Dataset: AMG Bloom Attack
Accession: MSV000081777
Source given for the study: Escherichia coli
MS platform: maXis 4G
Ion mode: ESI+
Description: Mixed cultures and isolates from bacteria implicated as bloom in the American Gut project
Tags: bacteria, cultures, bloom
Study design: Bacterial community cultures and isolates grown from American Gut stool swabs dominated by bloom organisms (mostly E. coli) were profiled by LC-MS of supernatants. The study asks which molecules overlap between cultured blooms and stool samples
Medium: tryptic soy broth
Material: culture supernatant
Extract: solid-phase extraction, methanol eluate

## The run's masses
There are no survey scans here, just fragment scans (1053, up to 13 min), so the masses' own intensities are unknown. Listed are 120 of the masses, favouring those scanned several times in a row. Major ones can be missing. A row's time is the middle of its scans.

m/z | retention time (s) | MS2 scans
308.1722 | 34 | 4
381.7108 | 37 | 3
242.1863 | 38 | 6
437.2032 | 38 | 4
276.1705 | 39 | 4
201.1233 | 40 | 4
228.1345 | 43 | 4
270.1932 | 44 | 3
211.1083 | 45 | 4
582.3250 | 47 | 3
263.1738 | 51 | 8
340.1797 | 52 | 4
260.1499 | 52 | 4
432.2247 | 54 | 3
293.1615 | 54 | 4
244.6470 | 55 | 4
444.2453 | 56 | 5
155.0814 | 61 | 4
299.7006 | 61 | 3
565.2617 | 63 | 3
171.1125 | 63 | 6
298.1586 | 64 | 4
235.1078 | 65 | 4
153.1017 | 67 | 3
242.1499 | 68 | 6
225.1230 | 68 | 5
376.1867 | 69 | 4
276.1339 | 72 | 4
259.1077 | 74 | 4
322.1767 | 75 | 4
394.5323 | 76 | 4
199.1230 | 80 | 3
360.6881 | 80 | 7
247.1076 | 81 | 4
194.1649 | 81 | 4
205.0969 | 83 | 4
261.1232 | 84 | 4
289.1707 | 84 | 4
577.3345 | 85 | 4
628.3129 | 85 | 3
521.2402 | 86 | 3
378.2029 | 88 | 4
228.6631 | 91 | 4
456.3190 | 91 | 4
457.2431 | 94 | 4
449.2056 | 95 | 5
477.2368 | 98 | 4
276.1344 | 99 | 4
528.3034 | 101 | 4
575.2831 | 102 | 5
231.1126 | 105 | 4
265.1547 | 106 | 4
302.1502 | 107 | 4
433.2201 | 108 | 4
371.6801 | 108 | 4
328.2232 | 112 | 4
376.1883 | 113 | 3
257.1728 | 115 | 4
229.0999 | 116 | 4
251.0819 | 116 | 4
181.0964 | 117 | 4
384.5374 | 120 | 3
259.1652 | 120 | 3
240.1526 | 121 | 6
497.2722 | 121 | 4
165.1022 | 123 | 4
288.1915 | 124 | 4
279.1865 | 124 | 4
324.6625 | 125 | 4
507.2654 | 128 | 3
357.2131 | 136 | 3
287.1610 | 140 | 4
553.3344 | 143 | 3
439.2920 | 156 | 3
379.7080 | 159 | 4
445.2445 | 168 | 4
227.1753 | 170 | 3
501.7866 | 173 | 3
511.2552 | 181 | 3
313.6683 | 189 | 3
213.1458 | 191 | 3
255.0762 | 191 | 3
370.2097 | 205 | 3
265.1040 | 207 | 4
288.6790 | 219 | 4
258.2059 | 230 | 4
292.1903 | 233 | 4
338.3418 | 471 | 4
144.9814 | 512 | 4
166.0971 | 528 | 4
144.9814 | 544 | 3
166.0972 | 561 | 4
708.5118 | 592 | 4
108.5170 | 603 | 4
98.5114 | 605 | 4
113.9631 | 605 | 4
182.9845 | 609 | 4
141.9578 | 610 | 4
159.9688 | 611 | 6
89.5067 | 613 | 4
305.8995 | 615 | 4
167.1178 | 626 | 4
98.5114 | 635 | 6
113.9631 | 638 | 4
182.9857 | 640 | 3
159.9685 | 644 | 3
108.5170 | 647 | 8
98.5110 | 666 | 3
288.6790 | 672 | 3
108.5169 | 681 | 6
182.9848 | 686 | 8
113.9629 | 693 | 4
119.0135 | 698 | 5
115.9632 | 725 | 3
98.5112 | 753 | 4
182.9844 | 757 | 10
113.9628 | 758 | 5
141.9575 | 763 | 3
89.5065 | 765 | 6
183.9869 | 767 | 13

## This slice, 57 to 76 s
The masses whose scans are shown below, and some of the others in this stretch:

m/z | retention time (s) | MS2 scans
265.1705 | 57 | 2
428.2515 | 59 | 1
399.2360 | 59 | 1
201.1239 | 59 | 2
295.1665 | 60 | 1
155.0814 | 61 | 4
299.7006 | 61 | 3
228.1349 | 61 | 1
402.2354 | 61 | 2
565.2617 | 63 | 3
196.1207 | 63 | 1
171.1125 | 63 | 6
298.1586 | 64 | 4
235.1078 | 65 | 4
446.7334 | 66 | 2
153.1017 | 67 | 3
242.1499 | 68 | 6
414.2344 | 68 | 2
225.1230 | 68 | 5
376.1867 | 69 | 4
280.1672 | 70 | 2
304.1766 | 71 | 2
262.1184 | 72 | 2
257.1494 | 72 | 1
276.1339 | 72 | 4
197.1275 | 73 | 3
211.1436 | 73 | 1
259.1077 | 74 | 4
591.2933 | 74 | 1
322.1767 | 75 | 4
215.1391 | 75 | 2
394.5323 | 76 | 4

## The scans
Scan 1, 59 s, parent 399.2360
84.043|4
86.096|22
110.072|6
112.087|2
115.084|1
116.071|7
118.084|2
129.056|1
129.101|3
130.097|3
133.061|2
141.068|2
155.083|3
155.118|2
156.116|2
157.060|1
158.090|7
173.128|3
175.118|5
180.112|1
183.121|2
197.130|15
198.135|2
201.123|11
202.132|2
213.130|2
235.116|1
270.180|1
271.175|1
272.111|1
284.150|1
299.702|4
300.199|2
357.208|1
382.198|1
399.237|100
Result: C17H31N6O5+; most likely C17H30N6O5 as [M+H]+. No structure assigned. Likely class: Polypeptides.
Ranked candidates for C17H30N6O5 [M+H]+: CC(C)CC(NC(=O)C1CCC(=O)N1)C(=O)NC(CCCN=C(N)N)C(=O)O: 0.13 | Pyroglutamylisoleucylarginine, CCC(C)C(NC(=O)C1CCC(=O)N1)C(=O)NC(CCCN=C(N)N)C(=O)O: 0.08 | not listed: 0.79
Fragment ions: 399.237 C17H31N6O5+ (precursor) | 271.175 C12H23N4O3+ | 270.180 C13H24N3O3+ | 202.132 C12H16N3+ | 201.123 C9H17N2O3+ | 180.112 C9H14N3O+ | 175.118 C6H15N4O2+ | 173.128 C8H17N2O2+ | 157.060 C6H9N2O3+ | 155.118 C8H15N2O+ | 155.083 C7H11N2O2+ | 141.068 C11H9+ | 133.061 C4H9N2O3+ | 130.097 C5H12N3O+ | 129.101 C6H13N2O+ | 116.071 C5H10NO2+ | 112.087 C5H10N3+ | 110.072 C5H8N3+ | 86.096 C5H12N+

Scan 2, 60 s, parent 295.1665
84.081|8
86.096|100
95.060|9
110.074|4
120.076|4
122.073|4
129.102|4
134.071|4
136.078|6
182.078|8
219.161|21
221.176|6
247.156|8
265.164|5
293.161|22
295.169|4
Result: Tentatively H-Leu-Tyr-OH, CC(C)CC(N)C(=O)NC(Cc1ccc(O)cc1)C(=O)O or a related isomer (C15H22N2O4, [M+H]+). Likely class: Carboxylic acids and derivatives.
Fragment ions: 129.102 C6H13N2O+ | 95.060 C5H7N2+ | 86.096 C5H12N+ | 84.081 C5H10N+

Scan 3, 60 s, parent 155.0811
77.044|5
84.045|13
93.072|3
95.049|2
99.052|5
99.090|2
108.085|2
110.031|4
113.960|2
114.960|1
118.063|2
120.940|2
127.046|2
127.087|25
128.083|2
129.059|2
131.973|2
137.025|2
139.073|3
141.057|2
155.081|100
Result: C7H11N2O2+; most likely C7H10N2O2 as [M+H]+. No structure assigned.
Fragment ions: 155.081 C7H11N2O2+ (precursor) | 127.087 C6H11N2O+ (loss of CO) | 99.090 C5H11N2+ (loss of C2O2) | 95.049 C6H7O+ (loss of CH4N2O) | 84.045 C4H6NO+ (loss of C3H5NO)

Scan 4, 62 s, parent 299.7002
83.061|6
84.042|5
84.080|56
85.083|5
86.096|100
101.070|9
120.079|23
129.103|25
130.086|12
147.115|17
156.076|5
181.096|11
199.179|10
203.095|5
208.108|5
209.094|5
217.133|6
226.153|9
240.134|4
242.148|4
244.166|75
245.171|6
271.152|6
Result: Low-mass fragments fit 86.096 C5H12N+, 84.080 C5H10N+, 83.061 C4H7N2+. Possible markers: 86.096 (leucine or isoleucine immonium), 84.080 (lysine or pipecolate immonium).

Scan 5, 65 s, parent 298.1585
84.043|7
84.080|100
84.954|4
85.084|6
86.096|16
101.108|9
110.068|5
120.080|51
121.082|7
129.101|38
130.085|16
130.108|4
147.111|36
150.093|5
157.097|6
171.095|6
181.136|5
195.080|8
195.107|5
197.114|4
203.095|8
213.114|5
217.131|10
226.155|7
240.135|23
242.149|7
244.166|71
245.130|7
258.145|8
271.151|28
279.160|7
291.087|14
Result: Low-mass fragments fit 147.111 C6H15N2O2+, 101.108 C5H13N2+, 86.096 C5H12N+, 84.080 C5H10N+. Possible markers: 86.096 (leucine or isoleucine immonium), 84.080 (lysine or pipecolate immonium).

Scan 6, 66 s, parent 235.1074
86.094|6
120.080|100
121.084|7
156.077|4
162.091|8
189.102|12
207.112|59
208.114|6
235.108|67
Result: Tentatively CYCLO(-PHE-SER), O=C1NC(Cc2ccccc2)C(=O)NC1CO or a related isomer (C12H14N2O3, [M+H]+). Likely class: Carboxylic acids and derivatives.
Fragment ions: 235.108 C12H15N2O3+ (precursor) | 207.112 C11H15N2O2+ (loss of CO) | 189.102 C11H13N2O+ (loss of CH2O2) | 162.091 C10H12NO+ (loss of C2H3NO2) | 120.080 C8H10N+

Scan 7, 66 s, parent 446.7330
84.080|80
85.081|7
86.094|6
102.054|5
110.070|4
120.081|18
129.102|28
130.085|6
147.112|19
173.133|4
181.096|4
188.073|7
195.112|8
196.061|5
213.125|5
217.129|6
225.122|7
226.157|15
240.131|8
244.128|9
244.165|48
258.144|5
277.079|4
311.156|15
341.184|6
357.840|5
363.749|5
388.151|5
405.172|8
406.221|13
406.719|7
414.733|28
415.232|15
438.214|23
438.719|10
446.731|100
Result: Low-mass fragments fit 102.054 C4H8NO2+, 84.080 C5H10N+. Possible markers: 84.080 (lysine or pipecolate immonium).

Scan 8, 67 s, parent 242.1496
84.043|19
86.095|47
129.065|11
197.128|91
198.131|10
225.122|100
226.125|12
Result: Tentatively CC(C)CC1NC(=O)C(CCC(N)=O)NC1=O or a related isomer (C11H19N3O3, [M+H]+).
Fragment ions: 225.122 C11H17N2O3+ (loss of NH3) | 197.128 C10H17N2O2+ (loss of CH3NO) | 129.065 C5H9N2O2+ | 86.095 C5H12N+ | 84.043 C4H6NO+

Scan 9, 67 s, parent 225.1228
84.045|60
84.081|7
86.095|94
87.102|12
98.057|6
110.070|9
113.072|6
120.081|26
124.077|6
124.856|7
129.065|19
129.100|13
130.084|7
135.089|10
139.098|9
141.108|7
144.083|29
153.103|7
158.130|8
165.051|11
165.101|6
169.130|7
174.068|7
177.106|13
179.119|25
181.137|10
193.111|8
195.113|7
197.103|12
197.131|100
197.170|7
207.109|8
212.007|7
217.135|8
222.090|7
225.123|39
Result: Comes out with scan 8, and together they fit one molecule, C11H19N3O3, as [M+H]+ there and [M+H-NH3]+ here. That would make the ion C11H17N2O3+.
Ranked candidates for C11H18N2O4 [M+H-H2O]+: Pyroglutamylleucine, CC(C)CC(NC(=O)C1CCC(=O)N1)C(=O)O: 0.15 | CC(C)CC1NC(=O)C(CCC(=O)O)NC1=O: 0.05 | 3-(5-butan-2-yl-3,6-dioxopiperazin-2-yl)propanoic acid, CCC(C)C1NC(=O)C(CCC(=O)O)NC1=O: 0.04 | not listed: 0.76
Fragment ions: 225.123 C11H17N2O3+ (precursor) | 195.113 C10H15N2O2+ (loss of CH2O) | 179.119 C10H15N2O+ (loss of CH2O2) | 165.101 C9H13N2O+ (loss of C2H4O2) | 153.103 C8H13N2O+ (loss of C3H4O2) | 129.065 C5H9N2O2+ (loss of C6H8O) | 124.077 C7H10NO+ | 120.081 C8H10N+ | 113.072 C5H9N2O+ | 86.095 C5H12N+ | 84.081 C5H10N+ | 84.045 C4H6NO+

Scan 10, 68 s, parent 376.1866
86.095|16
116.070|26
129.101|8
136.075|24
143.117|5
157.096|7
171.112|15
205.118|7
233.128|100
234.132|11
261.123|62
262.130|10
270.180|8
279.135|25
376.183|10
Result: Likely Pro-Tyr-Pro, O=C(NC(Cc1ccc(O)cc1)C(=O)N1CCCC1C(=O)O)C1CCCN1 or a close isomer (C19H25N3O5, [M+H]+).
Fragment ions: 376.183 C19H26N3O5+ (precursor) | 279.135 C14H19N2O4+ (loss of C5H7NO) | 261.123 C14H17N2O3+ | 233.128 C13H17N2O2+ | 205.118 C8H17N2O4+ | 171.112 C8H15N2O2+ | 157.096 C7H13N2O2+ | 143.117 C7H15N2O+ | 136.075 C8H10NO+ | 129.101 C6H13N2O+ | 116.070 C5H10NO2+ | 86.095 C5H12N+

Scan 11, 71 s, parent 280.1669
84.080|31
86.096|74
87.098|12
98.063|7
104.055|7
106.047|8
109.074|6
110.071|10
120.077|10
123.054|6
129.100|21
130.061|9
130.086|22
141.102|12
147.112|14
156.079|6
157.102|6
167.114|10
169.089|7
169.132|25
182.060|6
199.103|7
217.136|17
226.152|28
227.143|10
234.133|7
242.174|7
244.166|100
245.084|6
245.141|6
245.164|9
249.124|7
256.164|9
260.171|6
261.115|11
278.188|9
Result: Low-mass fragments fit 86.096 C5H12N+, 84.080 C5H10N+. Possible markers: 86.096 (leucine or isoleucine immonium), 84.080 (lysine or pipecolate immonium). Ranked ion formulas (unconfirmed): C14H22N3O3+, score 0.17.

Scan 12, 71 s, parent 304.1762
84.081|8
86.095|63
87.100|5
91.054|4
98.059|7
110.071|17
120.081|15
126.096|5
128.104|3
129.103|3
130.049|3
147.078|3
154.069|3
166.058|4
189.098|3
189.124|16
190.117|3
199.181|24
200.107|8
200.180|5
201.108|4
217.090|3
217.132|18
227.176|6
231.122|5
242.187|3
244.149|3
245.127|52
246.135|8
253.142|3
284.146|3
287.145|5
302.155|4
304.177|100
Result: C15H22N5O2+; most likely C15H21N5O2 as [M+H]+. No structure assigned.
Ranked candidates for C15H21N5O2 [M+H]+: N=C(N)NCCCC1NC(=O)C(Cc2ccccc2)NC1=O: 0.41 | not listed: 0.59
Fragment ions: 304.177 C15H22N5O2+ (precursor) | 246.135 C12H16N5O+ (loss of C3H6O) | 245.127 C14H17N2O2+ (loss of CH5N3) | 231.122 C12H15N4O+ (loss of C3H7NO) | 200.107 C13H14NO+ | 129.103 C6H13N2O+ | 120.081 C8H10N+ | 110.071 C5H8N3+ | 98.059 C5H8NO+ | 91.054 C7H7+ | 86.095 C5H12N+ | 84.081 C5H10N+

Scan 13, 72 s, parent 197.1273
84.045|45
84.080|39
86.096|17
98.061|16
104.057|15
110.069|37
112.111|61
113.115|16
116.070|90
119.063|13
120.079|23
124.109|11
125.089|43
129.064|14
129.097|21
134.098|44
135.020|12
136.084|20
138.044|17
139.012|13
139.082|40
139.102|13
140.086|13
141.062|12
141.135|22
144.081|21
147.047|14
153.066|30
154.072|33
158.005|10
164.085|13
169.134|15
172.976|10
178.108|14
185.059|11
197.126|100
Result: Tentative composition C10H17N2O2+. A better scan would help confirm this.
Fragment ions: 197.126 C10H17N2O2+ (precursor) | 169.134 C9H17N2O+ (loss of CO) | 153.066 C7H9N2O2+ (loss of C3H8) | 144.081 C10H10N+ (loss of 2 H2O + NH3) | 134.098 C9H12N+ (loss of CH5NO2) | 129.064 C5H9N2O2+ (loss of C5H8) | 120.079 C8H10N+ (loss of C2H7NO2) | 116.070 C5H10NO2+ (loss of C5H7N) | 112.111 C7H14N+ (loss of C3H3NO2) | 98.061 C5H8NO+ (loss of C5H9NO) | 86.096 C5H12N+ | 84.080 C5H10N+ | 84.045 C4H6NO+

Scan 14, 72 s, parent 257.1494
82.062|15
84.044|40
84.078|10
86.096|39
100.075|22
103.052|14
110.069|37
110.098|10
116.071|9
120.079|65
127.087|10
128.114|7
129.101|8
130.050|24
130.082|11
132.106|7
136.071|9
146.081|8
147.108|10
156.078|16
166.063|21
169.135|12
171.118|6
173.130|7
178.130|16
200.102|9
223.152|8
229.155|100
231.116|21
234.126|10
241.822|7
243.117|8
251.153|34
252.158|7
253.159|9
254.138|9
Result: Tentative composition C12H21N2O4+.
Fragment ions: 229.155 C11H21N2O3+ (loss of CO) | 169.135 C9H17N2O+ (loss of C3H4O3) | 146.081 C6H12NO3+ | 130.050 C5H8NO3+ | 129.101 C6H13N2O+ | 127.087 C6H11N2O+ | 120.079 C8H10N+ | 116.071 C5H10NO2+ | 110.098 C7H12N+ | 100.075 C5H10NO+ | 86.096 C5H12N+ | 84.044 C4H6NO+

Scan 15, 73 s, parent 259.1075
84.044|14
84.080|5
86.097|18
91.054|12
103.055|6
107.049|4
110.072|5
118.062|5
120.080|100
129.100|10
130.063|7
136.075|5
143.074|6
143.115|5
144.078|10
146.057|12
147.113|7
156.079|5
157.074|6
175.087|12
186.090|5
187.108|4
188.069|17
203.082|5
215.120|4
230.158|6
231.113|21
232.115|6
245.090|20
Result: Tentative composition C14H15N2O3+.
Fragment ions: 245.090 C13H13N2O3+ (loss of CH2) | 231.113 C13H15N2O2+ (loss of CO) | 203.082 C11H11N2O2+ (loss of C3H4O) | 188.069 C11H10NO2+ (loss of C3H5NO) | 186.090 C12H12NO+ (loss of C2H3NO2) | 175.087 C10H11N2O+ (loss of C4H4O2) | 157.074 C10H9N2+ | 156.079 C11H10N+ | 136.075 C8H10NO+ | 130.063 C9H8N+ | 120.080 C8H10N+ | 107.049 C7H7O+ | 103.055 C8H7+ | 91.054 C7H7+ | 84.080 C5H10N+ | 84.044 C4H6NO+

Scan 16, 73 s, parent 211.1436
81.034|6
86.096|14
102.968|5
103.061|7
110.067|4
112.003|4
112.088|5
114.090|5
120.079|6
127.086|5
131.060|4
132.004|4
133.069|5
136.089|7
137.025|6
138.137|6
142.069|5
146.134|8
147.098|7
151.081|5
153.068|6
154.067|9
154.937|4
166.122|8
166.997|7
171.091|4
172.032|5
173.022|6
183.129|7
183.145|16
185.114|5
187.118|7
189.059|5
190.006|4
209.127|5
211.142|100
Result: Composition C11H19N2O2+; not identified further. A better scan would help confirm this.

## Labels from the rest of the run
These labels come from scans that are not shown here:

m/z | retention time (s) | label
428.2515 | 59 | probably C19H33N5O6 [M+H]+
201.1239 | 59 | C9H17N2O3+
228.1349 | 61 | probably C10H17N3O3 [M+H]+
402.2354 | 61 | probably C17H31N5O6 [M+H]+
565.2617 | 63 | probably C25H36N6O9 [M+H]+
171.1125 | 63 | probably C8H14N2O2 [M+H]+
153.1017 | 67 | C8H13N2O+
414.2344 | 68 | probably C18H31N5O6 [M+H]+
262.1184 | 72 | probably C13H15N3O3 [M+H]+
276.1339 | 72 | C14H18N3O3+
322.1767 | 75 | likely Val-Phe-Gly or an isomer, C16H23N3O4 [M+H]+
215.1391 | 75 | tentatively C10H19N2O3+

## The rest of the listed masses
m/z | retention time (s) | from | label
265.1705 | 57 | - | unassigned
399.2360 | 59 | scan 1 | probably C17H30N6O5 [M+H]+
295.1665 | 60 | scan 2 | tentatively H-Leu-Tyr-OH or an isomer, C15H22N2O4 [M+H]+
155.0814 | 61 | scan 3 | probably C7H10N2O2 [M+H]+
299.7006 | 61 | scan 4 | unassigned
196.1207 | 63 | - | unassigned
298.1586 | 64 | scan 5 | unassigned
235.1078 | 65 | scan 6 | tentatively CYCLO(-PHE-SER) or an isomer, C12H14N2O3 [M+H]+
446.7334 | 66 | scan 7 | unassigned
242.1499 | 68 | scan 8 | tentatively CC(C)CC1NC(=O)C(CCC(N)=O)NC1=O or an isomer, C11H19N3O3 [M+H]+
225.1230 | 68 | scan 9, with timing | probably [M+H-NH3]+ of the molecule that gives 242.1499 (tentatively CC(C)CC1NC(=O)C(CCC(N)=O)NC1=O or an isomer)
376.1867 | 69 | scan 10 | likely Pro-Tyr-Pro or an isomer, C19H25N3O5 [M+H]+
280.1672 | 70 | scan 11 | unassigned
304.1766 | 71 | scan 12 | probably C15H21N5O2 [M+H]+
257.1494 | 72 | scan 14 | tentatively C12H21N2O4+
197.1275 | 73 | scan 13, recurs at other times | tentatively C10H17N2O2+ (perhaps background, or a peak's tail)
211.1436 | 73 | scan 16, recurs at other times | probably C11H19N2O2+ (perhaps background, or a peak's tail)
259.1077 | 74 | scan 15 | tentatively C14H15N2O3+
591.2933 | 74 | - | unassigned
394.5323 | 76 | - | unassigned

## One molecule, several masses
- At 68 s, 2 masses probably come from one molecule, tentatively CC(C)CC1NC(=O)C(CCC(N)=O)NC1=O or an isomer (C11H19N3O3): 242.1499 [M+H]+ and 225.1230 [M+H-NH3]+.